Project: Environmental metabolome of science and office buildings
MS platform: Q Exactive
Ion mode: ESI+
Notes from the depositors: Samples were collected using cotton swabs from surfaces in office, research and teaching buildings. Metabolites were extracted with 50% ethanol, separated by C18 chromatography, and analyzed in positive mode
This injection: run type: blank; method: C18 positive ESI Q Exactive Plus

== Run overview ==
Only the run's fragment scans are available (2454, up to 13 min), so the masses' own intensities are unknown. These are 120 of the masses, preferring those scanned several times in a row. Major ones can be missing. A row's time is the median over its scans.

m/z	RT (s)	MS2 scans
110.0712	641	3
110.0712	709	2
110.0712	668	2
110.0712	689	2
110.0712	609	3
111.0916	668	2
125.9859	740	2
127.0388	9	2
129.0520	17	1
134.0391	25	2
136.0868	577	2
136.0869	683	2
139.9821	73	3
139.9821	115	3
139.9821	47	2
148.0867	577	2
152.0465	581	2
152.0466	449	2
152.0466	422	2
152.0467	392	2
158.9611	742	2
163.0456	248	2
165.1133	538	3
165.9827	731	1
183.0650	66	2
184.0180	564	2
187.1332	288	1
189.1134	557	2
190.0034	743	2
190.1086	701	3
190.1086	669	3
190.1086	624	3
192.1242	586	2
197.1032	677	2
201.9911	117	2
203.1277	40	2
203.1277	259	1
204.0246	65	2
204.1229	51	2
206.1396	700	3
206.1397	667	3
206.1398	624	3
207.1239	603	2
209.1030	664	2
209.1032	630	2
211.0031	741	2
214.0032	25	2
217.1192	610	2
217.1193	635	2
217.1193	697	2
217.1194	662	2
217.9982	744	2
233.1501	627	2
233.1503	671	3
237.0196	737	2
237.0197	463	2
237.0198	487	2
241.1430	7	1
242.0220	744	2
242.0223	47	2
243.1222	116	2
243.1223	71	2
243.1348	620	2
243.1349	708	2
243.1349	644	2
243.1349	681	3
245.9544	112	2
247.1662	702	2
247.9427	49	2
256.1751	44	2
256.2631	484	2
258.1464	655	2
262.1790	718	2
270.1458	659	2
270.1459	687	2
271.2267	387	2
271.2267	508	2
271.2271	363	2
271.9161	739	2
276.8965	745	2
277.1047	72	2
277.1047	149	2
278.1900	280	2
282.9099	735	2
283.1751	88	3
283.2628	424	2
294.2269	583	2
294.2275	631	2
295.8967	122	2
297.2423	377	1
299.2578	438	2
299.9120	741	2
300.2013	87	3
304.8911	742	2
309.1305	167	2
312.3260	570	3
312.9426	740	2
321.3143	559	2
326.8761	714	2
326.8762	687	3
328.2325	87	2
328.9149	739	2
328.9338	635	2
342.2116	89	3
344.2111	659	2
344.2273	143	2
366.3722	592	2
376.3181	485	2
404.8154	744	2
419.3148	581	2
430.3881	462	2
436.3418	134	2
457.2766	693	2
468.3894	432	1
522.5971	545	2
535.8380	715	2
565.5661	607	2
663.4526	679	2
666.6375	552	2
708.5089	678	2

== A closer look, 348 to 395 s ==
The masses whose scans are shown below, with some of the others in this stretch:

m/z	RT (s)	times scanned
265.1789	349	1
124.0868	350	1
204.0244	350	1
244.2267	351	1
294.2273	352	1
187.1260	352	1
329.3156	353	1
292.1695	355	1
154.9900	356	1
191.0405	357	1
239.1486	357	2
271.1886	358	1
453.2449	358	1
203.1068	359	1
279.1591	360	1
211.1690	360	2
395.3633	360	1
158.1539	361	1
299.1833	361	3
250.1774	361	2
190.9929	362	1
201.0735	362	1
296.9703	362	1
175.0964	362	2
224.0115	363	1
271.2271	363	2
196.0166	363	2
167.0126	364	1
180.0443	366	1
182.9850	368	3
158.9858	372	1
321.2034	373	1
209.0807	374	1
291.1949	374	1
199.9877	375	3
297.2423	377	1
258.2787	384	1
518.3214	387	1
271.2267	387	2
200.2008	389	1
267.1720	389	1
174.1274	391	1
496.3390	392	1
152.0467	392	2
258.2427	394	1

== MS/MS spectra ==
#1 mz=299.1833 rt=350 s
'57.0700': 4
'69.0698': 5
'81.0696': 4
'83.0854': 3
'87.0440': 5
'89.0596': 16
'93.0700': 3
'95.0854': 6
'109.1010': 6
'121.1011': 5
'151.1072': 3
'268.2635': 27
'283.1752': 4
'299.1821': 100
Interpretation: Tentative composition C14H28NaO5+. This ion alone may not settle the call. Confidence 0.69.
Annotated peaks: m/z 299.1821 C14H28NaO5+ (precursor) | m/z 121.1011 C9H13+ | m/z 109.1010 C8H13+ | m/z 95.0854 C7H11+ | m/z 93.0700 C7H9+ | m/z 89.0596 C4H9O2+ | m/z 87.0440 C4H7O2+ | m/z 83.0854 C6H11+ | m/z 81.0696 C6H9+ | m/z 69.0698 C5H9+ | m/z 57.0700 C4H9+

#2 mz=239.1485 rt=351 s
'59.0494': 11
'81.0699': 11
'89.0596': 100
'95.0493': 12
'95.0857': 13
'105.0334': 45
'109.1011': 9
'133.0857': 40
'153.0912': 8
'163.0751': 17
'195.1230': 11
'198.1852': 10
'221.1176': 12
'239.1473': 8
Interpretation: Tentatively pentaethylene glycol, OCCOCCOCCOCCOCCO or a related isomer (C10H22O6, [M+H]+). Confidence 0.69. Class: Organooxygen compounds.
Structure candidates for C10H22O6 [M+H]+, most likely first: pentaethylene glycol, OCCOCCOCCOCCOCCO: 31% | other: 69%
Annotated peaks: m/z 239.1473 C10H23O6+ (precursor) | m/z 195.1230 C8H19O5+ loss of C2H4O | m/z 153.0912 C9H13O2+ | m/z 133.0857 C6H13O3+ | m/z 109.1011 C8H13+ | m/z 105.0334 C7H5O+ | m/z 95.0857 C7H11+ | m/z 95.0493 C6H7O+ | m/z 89.0596 C4H9O2+ | m/z 81.0699 C6H9+ | m/z 59.0494 C3H7O+

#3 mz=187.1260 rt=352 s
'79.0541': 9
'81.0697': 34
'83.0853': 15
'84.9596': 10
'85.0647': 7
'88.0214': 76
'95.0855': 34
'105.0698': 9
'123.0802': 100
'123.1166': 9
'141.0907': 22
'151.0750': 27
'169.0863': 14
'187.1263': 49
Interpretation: Tentative composition C9H19N2S+.

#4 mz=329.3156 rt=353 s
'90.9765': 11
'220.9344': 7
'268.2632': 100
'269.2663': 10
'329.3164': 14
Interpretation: Likely N,N-dimethyl-3-(tetradecanoylamino)propan-1-amine oxide, CCCCCCCCCCCCCC(=O)NCCC[N+](C)(C)[O-] or a close isomer (C19H40N2O2, [M+H]+). Confidence 0.70. Class: Fatty Acyls.
Annotated peaks: m/z 329.3164 C19H41N2O2+ (precursor) | m/z 268.2632 C17H34NO+ loss of C2H7NO

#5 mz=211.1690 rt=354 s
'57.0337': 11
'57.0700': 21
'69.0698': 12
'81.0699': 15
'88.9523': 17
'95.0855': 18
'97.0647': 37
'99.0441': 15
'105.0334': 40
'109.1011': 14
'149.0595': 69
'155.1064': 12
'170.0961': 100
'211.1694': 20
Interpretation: C13H23O2+; most likely C13H22O2 as [M+H]+. No structure assigned.

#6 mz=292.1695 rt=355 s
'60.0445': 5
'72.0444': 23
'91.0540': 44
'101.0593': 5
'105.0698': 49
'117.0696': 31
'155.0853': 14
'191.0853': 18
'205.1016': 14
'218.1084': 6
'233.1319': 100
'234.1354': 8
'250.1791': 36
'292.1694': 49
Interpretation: C20H22NO+; most likely C20H21NO as [M+H]+. No structure assigned. Confidence 0.96. Class: Dibenzocycloheptenes.
Annotated peaks: m/z 292.1694 C20H22NO+ (precursor) | m/z 233.1319 C18H17+ loss of C2H5NO | m/z 205.1016 C16H13+ loss of C4H9NO | m/z 191.0853 C15H11+ | m/z 155.0853 C12H11+ | m/z 117.0696 C9H9+ | m/z 105.0698 C8H9+ | m/z 91.0540 C7H7+ | m/z 72.0444 C3H6NO+ | m/z 60.0445 C2H6NO+

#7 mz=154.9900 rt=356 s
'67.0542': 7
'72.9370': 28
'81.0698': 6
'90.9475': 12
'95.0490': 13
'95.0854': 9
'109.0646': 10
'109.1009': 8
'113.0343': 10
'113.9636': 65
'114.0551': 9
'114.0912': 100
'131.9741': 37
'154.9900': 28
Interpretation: Probably not a sample metabolite as such: iron adduct ion, FeC4H7N2O+. A better scan would help confirm this. Confidence 0.94.

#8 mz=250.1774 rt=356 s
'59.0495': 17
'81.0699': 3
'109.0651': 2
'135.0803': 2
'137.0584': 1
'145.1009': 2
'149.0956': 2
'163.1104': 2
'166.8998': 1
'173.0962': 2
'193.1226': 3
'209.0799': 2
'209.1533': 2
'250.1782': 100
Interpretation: Tentatively 13-aminotridec-8-enoic acid, NCCCCC=CCCCCCCC(=O)O or a related isomer (C13H25NO2, [M+Na]+). Confidence 0.62. Class: Fatty Acyls. This ion alone may not settle the call.
Annotated peaks: m/z 250.1782 C13H25NNaO2+ (precursor) | m/z 209.1533 C13H21O2+ | m/z 149.0956 C10H13O+ | m/z 145.1009 C11H13+ | m/z 135.0803 C9H11O+ | m/z 109.0651 C7H9O+ | m/z 81.0699 C6H9+ | m/z 59.0495 C3H7O+

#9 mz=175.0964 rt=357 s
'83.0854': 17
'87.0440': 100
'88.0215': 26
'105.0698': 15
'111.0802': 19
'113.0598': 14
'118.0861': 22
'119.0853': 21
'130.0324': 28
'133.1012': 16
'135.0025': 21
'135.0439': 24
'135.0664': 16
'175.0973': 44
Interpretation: C8H15O4+; most likely C8H14O4 as [M+H]+. No structure assigned.

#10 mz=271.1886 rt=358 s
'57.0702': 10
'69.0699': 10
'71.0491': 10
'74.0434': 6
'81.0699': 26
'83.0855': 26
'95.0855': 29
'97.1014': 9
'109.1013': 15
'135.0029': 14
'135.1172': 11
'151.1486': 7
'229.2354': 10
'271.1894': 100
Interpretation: By mass alone: 109.1013 C8H13+, 95.0855 C7H11+, 83.0855 C6H11+, 81.0699 C6H9+, 71.0491 C4H7O+, 69.0699 C5H9+, 57.0702 C4H9+.

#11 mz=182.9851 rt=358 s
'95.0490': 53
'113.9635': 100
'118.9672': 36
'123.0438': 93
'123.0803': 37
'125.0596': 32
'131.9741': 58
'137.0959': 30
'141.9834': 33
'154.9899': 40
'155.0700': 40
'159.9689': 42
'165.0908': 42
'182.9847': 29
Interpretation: Probably not a sample metabolite as such: iron adduct ion, FeC5H7N2O2+. A better scan would help confirm this. Confidence 0.92.

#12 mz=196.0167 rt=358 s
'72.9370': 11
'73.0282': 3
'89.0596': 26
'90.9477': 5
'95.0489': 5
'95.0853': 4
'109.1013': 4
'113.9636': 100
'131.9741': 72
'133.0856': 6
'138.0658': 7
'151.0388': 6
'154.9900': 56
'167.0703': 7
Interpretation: Probably not a sample metabolite as such: iron adduct ion, FeC6H10N3O+. Confidence 0.73.

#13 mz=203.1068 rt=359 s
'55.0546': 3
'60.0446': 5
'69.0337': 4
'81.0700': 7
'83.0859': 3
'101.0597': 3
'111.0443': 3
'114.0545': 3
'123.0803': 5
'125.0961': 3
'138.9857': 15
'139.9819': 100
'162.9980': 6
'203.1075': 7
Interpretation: Tentative composition C13H15O2+. Possibly formed in the source. Some main peaks are unassigned, so the spectrum may be mixed.

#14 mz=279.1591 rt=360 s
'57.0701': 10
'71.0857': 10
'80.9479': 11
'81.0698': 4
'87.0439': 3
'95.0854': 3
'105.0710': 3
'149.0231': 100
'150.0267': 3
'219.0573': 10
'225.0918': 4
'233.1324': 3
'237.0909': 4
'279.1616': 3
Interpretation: Tentatively Dibutyl phthalate, CCCCOC(=O)c1ccccc1C(=O)OCCCC or a related isomer (C16H22O4, [M+H]+). Confidence 0.63. Class: Benzene and substituted derivatives.
Annotated peaks: m/z 279.1616 C16H23O4+ (precursor) | m/z 149.0231 C8H5O3+ | m/z 71.0857 C5H11+ | m/z 57.0701 C4H9+

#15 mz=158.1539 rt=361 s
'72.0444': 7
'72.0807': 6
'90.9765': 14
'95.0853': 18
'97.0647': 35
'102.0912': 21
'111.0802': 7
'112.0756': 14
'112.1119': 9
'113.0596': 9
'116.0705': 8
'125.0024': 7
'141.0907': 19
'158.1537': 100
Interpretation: C9H20NO+; most likely C9H19NO as [M+H]+. No structure assigned.

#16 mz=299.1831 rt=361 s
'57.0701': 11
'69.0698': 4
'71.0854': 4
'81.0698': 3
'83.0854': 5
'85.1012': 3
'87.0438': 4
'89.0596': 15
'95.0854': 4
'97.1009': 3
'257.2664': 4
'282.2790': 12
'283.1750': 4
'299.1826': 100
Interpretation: Tentative composition C14H28NaO5+. This ion alone may not settle the call. Confidence 0.59.
Annotated peaks: m/z 299.1826 C14H28NaO5+ (precursor) | m/z 97.1009 C7H13+ | m/z 95.0854 C7H11+ | m/z 89.0596 C4H9O2+ | m/z 87.0438 C4H7O2+ | m/z 85.1012 C6H13+ | m/z 83.0854 C6H11+ | m/z 81.0698 C6H9+ | m/z 71.0854 C5H11+ | m/z 69.0698 C5H9+ | m/z 57.0701 C4H9+

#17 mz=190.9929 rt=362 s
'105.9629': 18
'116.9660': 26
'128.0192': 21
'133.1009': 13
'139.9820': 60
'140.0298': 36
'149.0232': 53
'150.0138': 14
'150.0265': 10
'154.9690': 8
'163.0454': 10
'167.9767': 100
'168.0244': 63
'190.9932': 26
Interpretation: Likely inorganic or metal-containing ion. A better scan would help confirm this. Confidence 0.78.

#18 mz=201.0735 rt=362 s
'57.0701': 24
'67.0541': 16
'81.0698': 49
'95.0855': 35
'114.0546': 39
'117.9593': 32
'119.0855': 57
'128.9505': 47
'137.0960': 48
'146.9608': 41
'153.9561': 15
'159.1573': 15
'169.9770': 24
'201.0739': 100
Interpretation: By mass alone: 57.0701 C4H9+.

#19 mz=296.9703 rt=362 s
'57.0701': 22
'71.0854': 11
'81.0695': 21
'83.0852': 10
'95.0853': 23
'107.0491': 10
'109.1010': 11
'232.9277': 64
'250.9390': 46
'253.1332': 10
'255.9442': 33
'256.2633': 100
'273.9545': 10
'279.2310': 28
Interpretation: Likely inorganic or metal-containing ion. A better scan would help confirm this. Confidence 0.78.

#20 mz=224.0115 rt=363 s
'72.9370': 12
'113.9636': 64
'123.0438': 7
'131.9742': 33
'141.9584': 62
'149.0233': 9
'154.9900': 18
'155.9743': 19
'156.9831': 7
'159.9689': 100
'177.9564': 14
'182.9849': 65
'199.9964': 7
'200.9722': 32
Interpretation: Likely inorganic or metal-containing ion. Confidence 0.80.

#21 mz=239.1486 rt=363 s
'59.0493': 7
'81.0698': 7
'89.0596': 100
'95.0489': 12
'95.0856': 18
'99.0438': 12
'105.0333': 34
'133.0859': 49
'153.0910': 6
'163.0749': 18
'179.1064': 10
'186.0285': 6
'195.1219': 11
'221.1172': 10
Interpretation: Tentatively pentaethylene glycol, OCCOCCOCCOCCOCCO or a related isomer (C10H22O6, [M+H]+). Confidence 0.67. Class: Organooxygen compounds.
Structure candidates for C10H22O6 [M+H]+, most likely first: pentaethylene glycol, OCCOCCOCCOCCOCCO: 30% | other: 70%
Annotated peaks: m/z 195.1219 C8H19O5+ loss of C2H4O | m/z 153.0910 C9H13O2+ | m/z 133.0859 C6H13O3+ | m/z 105.0333 C7H5O+ | m/z 99.0438 C5H7O2+ | m/z 95.0856 C7H11+ | m/z 95.0489 C6H7O+ | m/z 89.0596 C4H9O2+ | m/z 81.0698 C6H9+ | m/z 59.0493 C3H7O+

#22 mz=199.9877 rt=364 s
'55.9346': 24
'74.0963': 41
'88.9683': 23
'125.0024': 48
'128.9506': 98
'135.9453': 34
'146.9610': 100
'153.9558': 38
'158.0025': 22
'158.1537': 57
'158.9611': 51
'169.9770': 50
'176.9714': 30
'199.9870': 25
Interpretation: Probably not a sample metabolite as such: iron adduct ion, FeC5H8N2O3+. Confidence 0.93.

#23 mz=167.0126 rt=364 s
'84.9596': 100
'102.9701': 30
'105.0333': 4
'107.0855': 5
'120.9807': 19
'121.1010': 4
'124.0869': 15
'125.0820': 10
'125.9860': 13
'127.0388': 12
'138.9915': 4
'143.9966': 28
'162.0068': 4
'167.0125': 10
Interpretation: Likely inorganic or metal-containing ion. Confidence 0.80.

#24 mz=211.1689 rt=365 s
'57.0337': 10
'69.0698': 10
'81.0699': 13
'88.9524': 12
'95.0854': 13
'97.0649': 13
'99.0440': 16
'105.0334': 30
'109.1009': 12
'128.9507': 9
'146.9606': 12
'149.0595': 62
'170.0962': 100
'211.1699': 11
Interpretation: C13H23O2+; most likely C13H22O2 as [M+H]+. No structure assigned. Some main peaks are unassigned, so the spectrum may be mixed.

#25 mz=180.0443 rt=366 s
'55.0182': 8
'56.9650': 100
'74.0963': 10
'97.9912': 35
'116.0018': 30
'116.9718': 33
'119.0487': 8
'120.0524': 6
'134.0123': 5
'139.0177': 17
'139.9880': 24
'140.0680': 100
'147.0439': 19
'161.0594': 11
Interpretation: By mass alone: 55.0182 C3H3O+.

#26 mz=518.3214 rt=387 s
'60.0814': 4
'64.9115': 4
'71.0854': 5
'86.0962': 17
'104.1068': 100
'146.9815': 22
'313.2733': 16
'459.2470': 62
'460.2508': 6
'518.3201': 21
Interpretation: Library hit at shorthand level: LPC 16:0 | C24H50NO7P | [M+Na]+. (lysophosphatidylcholine).
Annotated peaks: m/z 518.3201 C24H50NNaO7P+ (precursor) | m/z 459.2470 C21H41NaO7P+ loss of C3H9N | m/z 313.2733 C19H37O3+ | m/z 146.9815 C2H5NaO4P+ | m/z 104.1068 C5H14NO+ | m/z 86.0962 C5H12N+ | m/z 71.0854 C5H11+ | m/z 60.0814 C3H10N+

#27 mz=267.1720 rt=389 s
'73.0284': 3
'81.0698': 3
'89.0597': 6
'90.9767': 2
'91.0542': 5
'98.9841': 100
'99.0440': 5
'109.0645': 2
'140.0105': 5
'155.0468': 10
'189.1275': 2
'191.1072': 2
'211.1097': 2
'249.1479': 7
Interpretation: C12H28O4P+; most likely C12H27O4P as [M+H]+. No structure assigned. Confidence 0.99.
Structure candidates for C12H27O4P [M+H]+, most likely first: Tributyl phosphate, CCCCOP(=O)(OCCCC)OCCCC: 13% | other: 87%
Annotated peaks: m/z 155.0468 C4H12O4P+ | m/z 98.9841 H4O4P+ | m/z 91.0542 C7H7+

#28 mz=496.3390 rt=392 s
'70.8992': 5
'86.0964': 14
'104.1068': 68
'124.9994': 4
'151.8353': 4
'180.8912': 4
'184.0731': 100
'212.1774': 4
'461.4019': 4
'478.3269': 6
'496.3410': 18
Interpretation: Elutes with scan 26, and together they fit one molecule, C24H50NO7P, as [M+Na]+ there and [M+H]+ here. LPC 16:0, C24H50NO7P, [M+H]+; lysophosphatidylcholine by its class-specific fragments.
Annotated peaks: m/z 496.3410 C24H51NO7P+ (precursor) | m/z 184.0731 C5H15NO4P+ | m/z 104.1068 C5H14NO+ | m/z 86.0964 C5H12N+

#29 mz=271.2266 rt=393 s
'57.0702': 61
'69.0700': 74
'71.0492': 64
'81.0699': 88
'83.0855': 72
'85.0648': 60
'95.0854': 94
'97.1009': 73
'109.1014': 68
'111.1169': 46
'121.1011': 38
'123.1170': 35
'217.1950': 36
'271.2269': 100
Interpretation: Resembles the [M+H]+ spectrum of 12-Hydroxy lauric acid (O=C(O)CCCCCCCCCCCO, m/z 217.1798); the precursor differs by +C4H6. Formula C16H30O3, [M+H]+. Treat the relationship as a lead only.
Annotated peaks: m/z 271.2269 C16H31O3+ (precursor) | m/z 217.1950 C16H25+ loss of 3 H2O | m/z 123.1170 C9H15+ | m/z 121.1011 C9H13+ | m/z 111.1169 C8H15+ | m/z 109.1014 C8H13+ | m/z 97.1009 C7H13+ | m/z 95.0854 C7H11+ | m/z 85.0648 C5H9O+ | m/z 83.0855 C6H11+ | m/z 81.0699 C6H9+ | m/z 71.0492 C4H7O+ | m/z 69.0700 C5H9+ | m/z 57.0702 C4H9+

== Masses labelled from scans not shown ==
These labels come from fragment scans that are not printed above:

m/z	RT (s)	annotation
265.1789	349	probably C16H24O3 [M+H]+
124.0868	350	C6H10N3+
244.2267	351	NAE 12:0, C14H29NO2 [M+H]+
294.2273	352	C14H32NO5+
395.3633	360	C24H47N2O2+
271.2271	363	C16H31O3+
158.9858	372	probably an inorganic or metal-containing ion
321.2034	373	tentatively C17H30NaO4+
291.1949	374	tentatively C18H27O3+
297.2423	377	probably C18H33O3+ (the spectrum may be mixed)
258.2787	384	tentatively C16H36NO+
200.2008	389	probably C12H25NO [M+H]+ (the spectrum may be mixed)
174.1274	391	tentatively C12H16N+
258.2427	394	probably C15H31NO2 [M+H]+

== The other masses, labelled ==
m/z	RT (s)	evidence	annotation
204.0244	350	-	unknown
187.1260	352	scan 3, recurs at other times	tentatively C9H19N2S+ (perhaps background, or a peak's tail)
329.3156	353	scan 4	likely N,N-dimethyl-3-(tetradecanoylamino)propan-1-amine oxide or an isomer, C19H40N2O2 [M+H]+, usually a lab contaminant
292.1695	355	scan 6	probably C20H21NO [M+H]+
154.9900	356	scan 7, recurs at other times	probably an iron adduct ion (perhaps background, or a peak's tail)
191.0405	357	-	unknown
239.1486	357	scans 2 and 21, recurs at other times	tentatively pentaethylene glycol or an isomer, C10H22O6 [M+H]+, usually a lab contaminant (perhaps background, or a peak's tail)
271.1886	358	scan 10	unknown
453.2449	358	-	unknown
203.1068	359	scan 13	tentatively C13H15O2+ (the spectrum may be mixed)
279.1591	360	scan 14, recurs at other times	tentatively Dibutyl phthalate or an isomer, C16H22O4 [M+H]+, usually a lab contaminant (perhaps background, or a peak's tail)
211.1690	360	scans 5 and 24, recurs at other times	probably C13H22O2 [M+H]+ (perhaps background, or a peak's tail)
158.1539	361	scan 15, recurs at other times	probably C9H19NO [M+H]+ (perhaps background, or a peak's tail)
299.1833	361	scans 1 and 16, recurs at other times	tentatively C14H28NaO5+ (perhaps background, or a peak's tail)
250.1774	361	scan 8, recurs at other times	tentatively 13-aminotridec-8-enoic acid or an isomer, C13H25NO2 [M+Na]+ (perhaps background, or a peak's tail)
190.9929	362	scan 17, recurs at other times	probably an inorganic or metal-containing ion (perhaps background, or a peak's tail)
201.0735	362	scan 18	unknown
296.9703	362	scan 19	probably an inorganic or metal-containing ion
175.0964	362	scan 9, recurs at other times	probably C8H14O4 [M+H]+ (perhaps background, or a peak's tail)
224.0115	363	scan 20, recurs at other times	probably an inorganic or metal-containing ion (perhaps background, or a peak's tail)
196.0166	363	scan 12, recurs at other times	probably an iron adduct ion (perhaps background, or a peak's tail)
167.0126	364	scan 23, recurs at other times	probably an inorganic or metal-containing ion (perhaps background, or a peak's tail)
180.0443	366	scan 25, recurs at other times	unknown (perhaps background, or a peak's tail)
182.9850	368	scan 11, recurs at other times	probably an iron adduct ion (perhaps background, or a peak's tail)
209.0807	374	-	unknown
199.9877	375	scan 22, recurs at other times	probably an iron adduct ion (perhaps background, or a peak's tail)
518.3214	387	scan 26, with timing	probably [M+Na]+ of the molecule that gives 496.3390 (LPC 16:0)
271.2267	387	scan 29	probably C16H30O3 [M+H]+
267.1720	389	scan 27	probably C12H27O4P [M+H]+
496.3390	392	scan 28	LPC 16:0, C24H50NO7P [M+H]+
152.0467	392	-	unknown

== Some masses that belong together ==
- At 392 s, 2 masses probably come from one molecule, LPC 16:0 (C24H50NO7P): 496.3390 [M+H]+ and 518.3214 [M+Na]+.